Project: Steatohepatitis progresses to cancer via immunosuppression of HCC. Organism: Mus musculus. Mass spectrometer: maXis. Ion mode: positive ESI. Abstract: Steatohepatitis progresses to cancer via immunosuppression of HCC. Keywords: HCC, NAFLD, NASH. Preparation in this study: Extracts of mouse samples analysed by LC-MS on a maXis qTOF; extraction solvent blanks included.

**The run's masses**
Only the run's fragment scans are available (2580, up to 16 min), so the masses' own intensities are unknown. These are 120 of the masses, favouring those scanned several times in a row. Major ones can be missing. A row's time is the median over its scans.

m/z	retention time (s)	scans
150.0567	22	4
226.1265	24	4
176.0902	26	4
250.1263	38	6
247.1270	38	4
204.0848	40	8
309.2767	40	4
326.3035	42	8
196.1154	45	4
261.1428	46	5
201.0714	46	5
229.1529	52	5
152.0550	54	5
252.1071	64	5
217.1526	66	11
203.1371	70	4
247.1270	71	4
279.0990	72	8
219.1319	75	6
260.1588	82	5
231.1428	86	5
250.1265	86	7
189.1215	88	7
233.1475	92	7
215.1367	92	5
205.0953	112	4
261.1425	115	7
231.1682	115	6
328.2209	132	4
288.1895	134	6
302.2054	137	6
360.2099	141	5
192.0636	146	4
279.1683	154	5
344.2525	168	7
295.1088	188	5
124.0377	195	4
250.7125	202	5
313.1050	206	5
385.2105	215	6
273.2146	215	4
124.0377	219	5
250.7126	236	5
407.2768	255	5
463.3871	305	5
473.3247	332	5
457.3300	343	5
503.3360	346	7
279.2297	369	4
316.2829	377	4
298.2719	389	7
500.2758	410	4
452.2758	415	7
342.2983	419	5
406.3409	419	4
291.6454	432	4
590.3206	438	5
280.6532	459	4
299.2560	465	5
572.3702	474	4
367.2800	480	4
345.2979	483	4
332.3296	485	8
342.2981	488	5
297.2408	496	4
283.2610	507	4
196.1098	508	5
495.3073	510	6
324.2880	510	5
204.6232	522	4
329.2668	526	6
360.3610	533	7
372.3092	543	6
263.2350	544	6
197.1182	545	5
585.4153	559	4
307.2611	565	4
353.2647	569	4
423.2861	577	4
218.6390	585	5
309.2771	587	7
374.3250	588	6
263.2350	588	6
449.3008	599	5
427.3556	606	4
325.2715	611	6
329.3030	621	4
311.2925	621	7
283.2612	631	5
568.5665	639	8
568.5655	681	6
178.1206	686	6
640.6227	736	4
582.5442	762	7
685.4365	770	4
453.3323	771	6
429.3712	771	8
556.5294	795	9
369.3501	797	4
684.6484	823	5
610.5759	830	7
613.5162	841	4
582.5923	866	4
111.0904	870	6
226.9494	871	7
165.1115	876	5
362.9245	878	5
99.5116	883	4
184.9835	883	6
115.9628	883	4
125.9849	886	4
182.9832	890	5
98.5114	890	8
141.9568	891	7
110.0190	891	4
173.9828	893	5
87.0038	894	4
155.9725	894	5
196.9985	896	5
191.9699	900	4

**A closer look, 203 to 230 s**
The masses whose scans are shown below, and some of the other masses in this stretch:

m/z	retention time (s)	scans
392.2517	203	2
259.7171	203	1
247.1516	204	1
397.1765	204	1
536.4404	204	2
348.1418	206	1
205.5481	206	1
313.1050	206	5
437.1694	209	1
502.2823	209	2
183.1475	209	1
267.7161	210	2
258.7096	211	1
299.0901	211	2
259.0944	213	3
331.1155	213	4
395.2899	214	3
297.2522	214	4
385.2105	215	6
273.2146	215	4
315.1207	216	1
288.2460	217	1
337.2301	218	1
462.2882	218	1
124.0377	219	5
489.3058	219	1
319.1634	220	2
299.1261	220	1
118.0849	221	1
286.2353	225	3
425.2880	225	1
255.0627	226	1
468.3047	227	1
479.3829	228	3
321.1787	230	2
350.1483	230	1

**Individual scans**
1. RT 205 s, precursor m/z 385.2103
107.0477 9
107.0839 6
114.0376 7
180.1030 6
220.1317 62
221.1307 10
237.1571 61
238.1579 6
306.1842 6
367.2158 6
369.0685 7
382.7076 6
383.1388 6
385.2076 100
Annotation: Best ion formula, uncertain: C22H29N2O4+. (p = 0.61).
Peak assignments: 385.2076 C22H29N2O4+ (precursor); 306.1842 C21H24NO+ (loss of CH5NO3); 237.1571 C13H21N2O2+; 221.1307 C17H17+; 220.1317 C13H18NO2+; 107.0839 C8H11+; 107.0477 C7H7O+

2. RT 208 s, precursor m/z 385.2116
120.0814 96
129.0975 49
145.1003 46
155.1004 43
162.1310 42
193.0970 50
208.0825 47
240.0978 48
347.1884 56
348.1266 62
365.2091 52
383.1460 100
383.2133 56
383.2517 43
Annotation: Best ion formula, uncertain: C22H29N2O4+. A better scan would help confirm this.

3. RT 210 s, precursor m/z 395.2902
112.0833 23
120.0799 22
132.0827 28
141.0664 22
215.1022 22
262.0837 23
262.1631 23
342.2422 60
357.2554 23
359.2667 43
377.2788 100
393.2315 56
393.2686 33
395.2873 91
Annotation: Best ion formula, uncertain: C22H39N2O4+. A better scan would help confirm this.

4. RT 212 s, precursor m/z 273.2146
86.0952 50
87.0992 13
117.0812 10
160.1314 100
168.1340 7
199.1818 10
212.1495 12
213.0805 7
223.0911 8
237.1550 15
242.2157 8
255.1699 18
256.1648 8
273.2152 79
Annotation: Likely formula C14H28N2O3 ([M+H]+, ion C14H29N2O3+). A better scan would help confirm this. (p = 0.71).
Peak assignments: 273.2152 C14H29N2O3+ (precursor); 160.1314 C8H18NO2+; 86.0952 C5H12N+

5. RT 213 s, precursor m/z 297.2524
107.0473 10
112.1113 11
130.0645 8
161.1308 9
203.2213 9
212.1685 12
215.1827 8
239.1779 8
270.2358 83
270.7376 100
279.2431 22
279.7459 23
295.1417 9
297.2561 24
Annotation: Low-mass fragments fit 112.1113 C7H14N+. Formula: undetermined. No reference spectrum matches.

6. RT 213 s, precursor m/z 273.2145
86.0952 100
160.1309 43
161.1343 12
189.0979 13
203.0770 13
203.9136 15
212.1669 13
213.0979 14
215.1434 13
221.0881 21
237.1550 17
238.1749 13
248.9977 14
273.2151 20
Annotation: Best ion formula, uncertain: C14H29N2O3+. A better scan would help confirm this.

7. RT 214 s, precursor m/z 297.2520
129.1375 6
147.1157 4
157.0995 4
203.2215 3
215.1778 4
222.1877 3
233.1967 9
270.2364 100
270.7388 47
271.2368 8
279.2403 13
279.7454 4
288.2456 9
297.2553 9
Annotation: Losses from the precursor: H2O to 279.2403. Low-mass fragments fit 129.1375 C7H17N2+. Formula: undetermined. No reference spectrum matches.

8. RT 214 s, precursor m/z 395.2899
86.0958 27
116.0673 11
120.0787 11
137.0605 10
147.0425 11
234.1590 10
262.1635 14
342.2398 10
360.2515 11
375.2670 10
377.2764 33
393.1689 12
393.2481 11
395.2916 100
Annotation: Losses from the precursor: H2O to 377.2764, H2O + NH3 to 360.2515. Tentative formulas, best first: C22H39N2O4+ 0.50. Top candidate: [M+H]+ of C22H38N2O4. If C22H39N2O4+: assigned product ions: 377.2764 C22H37N2O3+, 360.2515 C22H34NO3+, 342.2398 C22H32NO2+, 147.0425 C9H7O2+, 120.0787 C8H10N+, 86.0958 C5H12N+. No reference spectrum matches.

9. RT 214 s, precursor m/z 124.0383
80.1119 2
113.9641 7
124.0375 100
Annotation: The ion is C6H6NO2+. A better scan would help confirm this.

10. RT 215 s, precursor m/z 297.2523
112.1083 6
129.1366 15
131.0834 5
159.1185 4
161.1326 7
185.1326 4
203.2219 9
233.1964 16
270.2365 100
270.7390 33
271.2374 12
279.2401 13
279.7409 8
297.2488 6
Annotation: Losses from the precursor: H2O to 279.2401. Low-mass fragments fit 129.1366 C7H17N2+. Formula: undetermined. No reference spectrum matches.

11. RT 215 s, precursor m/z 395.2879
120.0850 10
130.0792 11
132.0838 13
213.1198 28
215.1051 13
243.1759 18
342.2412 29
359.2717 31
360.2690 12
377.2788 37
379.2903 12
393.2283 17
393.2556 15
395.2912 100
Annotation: Best ion formula, uncertain: C22H39N2O4+. A better scan would help confirm this.

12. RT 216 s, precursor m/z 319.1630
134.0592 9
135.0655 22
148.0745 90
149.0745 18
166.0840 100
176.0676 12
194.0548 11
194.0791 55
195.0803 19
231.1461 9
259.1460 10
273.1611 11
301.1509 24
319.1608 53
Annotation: Likely formula C17H22N2O4 ([M+H]+, ion C17H23N2O4+). (p = 0.91).
Peak assignments: 319.1608 C17H23N2O4+ (precursor); 301.1509 C17H21N2O3+ (loss of H2O); 231.1461 C14H19N2O+ (loss of C3H4O3); 194.0791 C10H12NO3+; 176.0676 C10H10NO2+; 166.0840 C9H12NO2+; 148.0745 C9H10NO+; 135.0655 C5H11O4+; 134.0592 C8H8NO+

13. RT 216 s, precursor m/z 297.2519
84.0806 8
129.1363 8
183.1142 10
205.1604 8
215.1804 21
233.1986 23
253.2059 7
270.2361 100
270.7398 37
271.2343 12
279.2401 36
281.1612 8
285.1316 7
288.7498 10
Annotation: Losses from the precursor: H2O to 279.2401. Low-mass fragments fit 129.1363 C7H17N2+, 84.0806 C5H10N+. Formula: undetermined. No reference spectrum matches.

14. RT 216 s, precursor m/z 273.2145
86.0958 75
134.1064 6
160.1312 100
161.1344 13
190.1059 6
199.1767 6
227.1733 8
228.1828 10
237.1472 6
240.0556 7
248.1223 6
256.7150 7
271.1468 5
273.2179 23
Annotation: Likely formula C14H28N2O3 ([M+H]+, ion C14H29N2O3+). A better scan would help confirm this. (p = 0.84).
Peak assignments: 273.2179 C14H29N2O3+ (precursor); 227.1733 C12H23N2O2+ (loss of C2H6O); 160.1312 C8H18NO2+; 86.0958 C5H12N+

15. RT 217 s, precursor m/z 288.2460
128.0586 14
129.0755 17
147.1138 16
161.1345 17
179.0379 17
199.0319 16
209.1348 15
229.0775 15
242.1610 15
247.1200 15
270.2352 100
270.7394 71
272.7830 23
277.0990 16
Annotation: Losses from the precursor: H2O to 270.2352. Formula: undetermined. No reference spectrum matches.

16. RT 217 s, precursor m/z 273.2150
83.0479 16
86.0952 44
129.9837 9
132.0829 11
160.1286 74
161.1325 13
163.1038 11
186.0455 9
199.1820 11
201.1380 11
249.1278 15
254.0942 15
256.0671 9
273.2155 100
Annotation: Best ion formula, uncertain: C14H29N2O3+. A better scan would help confirm this.

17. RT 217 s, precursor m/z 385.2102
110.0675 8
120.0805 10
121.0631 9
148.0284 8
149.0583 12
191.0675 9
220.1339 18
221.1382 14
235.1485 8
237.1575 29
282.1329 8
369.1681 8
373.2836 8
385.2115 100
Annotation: Best ion formula, uncertain: C22H29N2O4+. A better scan would help confirm this.

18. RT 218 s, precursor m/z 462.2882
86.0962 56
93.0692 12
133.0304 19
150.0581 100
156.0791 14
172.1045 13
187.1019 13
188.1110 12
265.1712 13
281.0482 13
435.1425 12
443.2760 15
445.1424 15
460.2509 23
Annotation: Best ion formula, uncertain: C23H41N3NaO5+. Another ion of the same compound would help confirm this.

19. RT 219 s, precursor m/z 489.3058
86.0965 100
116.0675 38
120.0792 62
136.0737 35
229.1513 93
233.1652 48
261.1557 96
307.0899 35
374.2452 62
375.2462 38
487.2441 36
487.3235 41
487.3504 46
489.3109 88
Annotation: Low-mass fragments fit 86.0965 C5H12N+. Possible markers: 86.0965 (leucine or isoleucine immonium). Formula: undetermined. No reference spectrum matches.

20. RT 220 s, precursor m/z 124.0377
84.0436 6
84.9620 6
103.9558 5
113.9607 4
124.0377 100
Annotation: Best ion formula, uncertain: C6H6NO2+. A better scan would help confirm this.

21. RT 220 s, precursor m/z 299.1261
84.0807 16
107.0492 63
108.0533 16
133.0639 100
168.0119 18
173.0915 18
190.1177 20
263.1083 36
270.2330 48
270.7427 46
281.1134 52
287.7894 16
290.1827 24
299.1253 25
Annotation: Losses from the precursor: H2O to 281.1134. Low-mass fragments fit 84.0807 C5H10N+. Possible markers: 84.0807 (lysine or pipecolate immonium). Formula: undetermined. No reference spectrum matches.

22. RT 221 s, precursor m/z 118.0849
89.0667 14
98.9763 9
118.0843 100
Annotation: Best ion formula, uncertain: C5H12NO2+.

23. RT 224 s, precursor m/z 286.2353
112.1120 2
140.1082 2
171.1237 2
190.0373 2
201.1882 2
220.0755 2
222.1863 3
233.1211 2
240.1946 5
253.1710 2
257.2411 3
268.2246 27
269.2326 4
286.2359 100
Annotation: Best ion formula, uncertain: C16H32NO3+. (p = 0.59).
Peak assignments: 286.2359 C16H32NO3+ (precursor); 268.2246 C16H30NO2+ (loss of H2O); 240.1946 C14H26NO2+ (loss of C2H6O); 112.1120 C7H14N+

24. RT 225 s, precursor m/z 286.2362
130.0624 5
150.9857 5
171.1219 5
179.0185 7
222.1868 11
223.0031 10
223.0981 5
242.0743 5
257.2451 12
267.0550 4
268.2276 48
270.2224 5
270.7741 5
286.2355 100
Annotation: Best ion formula, uncertain: C16H32NO3+.

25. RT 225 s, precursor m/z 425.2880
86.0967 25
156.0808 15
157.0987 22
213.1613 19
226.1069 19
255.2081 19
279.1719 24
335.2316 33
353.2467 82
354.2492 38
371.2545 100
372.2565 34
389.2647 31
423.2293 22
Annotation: Losses from the precursor: 2 H2O to 389.2647, 3 H2O to 371.2545. Low-mass fragments fit 86.0967 C5H12N+. Possible markers: 86.0967 (leucine or isoleucine immonium). Tentative formulas, best first: C25H37N4O2+ 0.10. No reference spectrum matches.

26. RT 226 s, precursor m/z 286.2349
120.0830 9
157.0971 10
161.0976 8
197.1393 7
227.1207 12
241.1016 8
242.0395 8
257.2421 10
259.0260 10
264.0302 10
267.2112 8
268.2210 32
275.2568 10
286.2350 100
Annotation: The ion is C16H32NO3+. A better scan would help confirm this.

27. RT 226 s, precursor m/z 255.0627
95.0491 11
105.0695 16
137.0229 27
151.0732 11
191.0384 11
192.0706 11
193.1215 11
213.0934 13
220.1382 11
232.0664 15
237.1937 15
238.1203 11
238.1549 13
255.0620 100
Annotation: Best ion formula, uncertain: C15H11O4+. A better scan would help confirm this.

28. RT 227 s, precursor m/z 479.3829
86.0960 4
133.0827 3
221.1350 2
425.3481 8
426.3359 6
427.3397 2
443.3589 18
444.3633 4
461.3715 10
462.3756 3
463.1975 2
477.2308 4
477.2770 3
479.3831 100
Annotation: Tentatively Putrescine-CA, CC(CCC(=O)NCCCCN)C1CCC2C3C(O)CC4CC(O)CCC4(C)C3CC(O)C12C or a related isomer (C28H50N2O4, [M+H]+). (p = 0.58).
Peak assignments: 479.3831 C28H51N2O4+ (precursor); 461.3715 C28H49N2O3+ (loss of H2O); 443.3589 C28H47N2O2+ (loss of 2 H2O); 426.3359 C28H44NO2+ (loss of 2 H2O + NH3); 425.3481 C28H45N2O+ (loss of 3 H2O); 86.0960 C5H12N+
Ranked candidates for C28H50N2O4 [M+H]+: 0.12 Putrescine-CA, CC(CCC(=O)NCCCCN)C1CCC2C3C(O)CC4CC(O)CCC4(C)C3CC(O)C12C; 0.12 CC(CCC(=O)NCCN(C)C)C1CCC2C3C(O)CC4CC(O)CCC4(C)C3CC(O)C12C; 0.09 CC(CCC(=O)NCCCCN)C1CCC2C3C(O)C(O)C4CC(O)CCC4(C)C3CCC12C (in silico); 0.67 not listed

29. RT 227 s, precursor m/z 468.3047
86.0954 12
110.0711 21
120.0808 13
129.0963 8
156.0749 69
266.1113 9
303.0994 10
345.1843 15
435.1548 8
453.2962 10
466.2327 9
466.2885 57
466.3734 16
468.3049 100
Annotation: Best ion formula, uncertain: C24H42N3O6+. A better scan would help confirm this. (p = 0.81).
Peak assignments: 468.3049 C24H42N3O6+ (precursor); 266.1113 C12H16N3O4+; 156.0749 C6H10N3O2+; 120.0808 C8H10N+; 110.0711 C5H8N3+; 86.0954 C5H12N+

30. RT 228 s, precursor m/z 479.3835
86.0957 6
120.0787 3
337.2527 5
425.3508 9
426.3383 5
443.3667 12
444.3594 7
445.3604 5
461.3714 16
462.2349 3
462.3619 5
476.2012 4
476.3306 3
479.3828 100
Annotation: Tentatively Putrescine-CA, CC(CCC(=O)NCCCCN)C1CCC2C3C(O)CC4CC(O)CCC4(C)C3CC(O)C12C or a related isomer (C28H50N2O4, [M+H]+).

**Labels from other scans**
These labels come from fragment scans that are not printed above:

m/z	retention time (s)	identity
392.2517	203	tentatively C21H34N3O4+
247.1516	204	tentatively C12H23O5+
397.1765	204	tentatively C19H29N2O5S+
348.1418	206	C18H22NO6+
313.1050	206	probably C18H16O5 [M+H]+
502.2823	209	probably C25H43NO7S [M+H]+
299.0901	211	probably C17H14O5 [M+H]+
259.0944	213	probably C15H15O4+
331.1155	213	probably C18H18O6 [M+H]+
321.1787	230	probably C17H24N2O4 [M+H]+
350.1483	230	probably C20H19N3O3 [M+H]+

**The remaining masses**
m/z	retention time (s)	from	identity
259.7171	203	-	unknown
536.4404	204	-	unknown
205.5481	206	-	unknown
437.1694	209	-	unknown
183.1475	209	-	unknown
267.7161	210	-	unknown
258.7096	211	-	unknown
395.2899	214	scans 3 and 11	tentatively C22H39N2O4+
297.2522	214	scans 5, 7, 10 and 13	unknown
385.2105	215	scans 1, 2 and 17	tentatively C22H29N2O4+
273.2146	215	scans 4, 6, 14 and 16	probably C14H28N2O3 [M+H]+
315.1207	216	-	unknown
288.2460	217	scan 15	unknown
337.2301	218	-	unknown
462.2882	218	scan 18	tentatively C23H41N3NaO5+
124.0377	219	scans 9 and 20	probably C6H6NO2+
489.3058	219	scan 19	unknown
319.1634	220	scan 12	probably C17H22N2O4 [M+H]+
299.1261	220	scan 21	unknown
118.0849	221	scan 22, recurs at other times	tentatively C5H12NO2+ (perhaps background, or a peak's tail)
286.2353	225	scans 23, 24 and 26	tentatively C16H32NO3+
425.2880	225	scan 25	unknown
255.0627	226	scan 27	tentatively C15H11O4+
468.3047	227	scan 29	tentatively C24H42N3O6+
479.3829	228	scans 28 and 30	tentatively Putrescine-CA or an isomer, C28H50N2O4 [M+H]+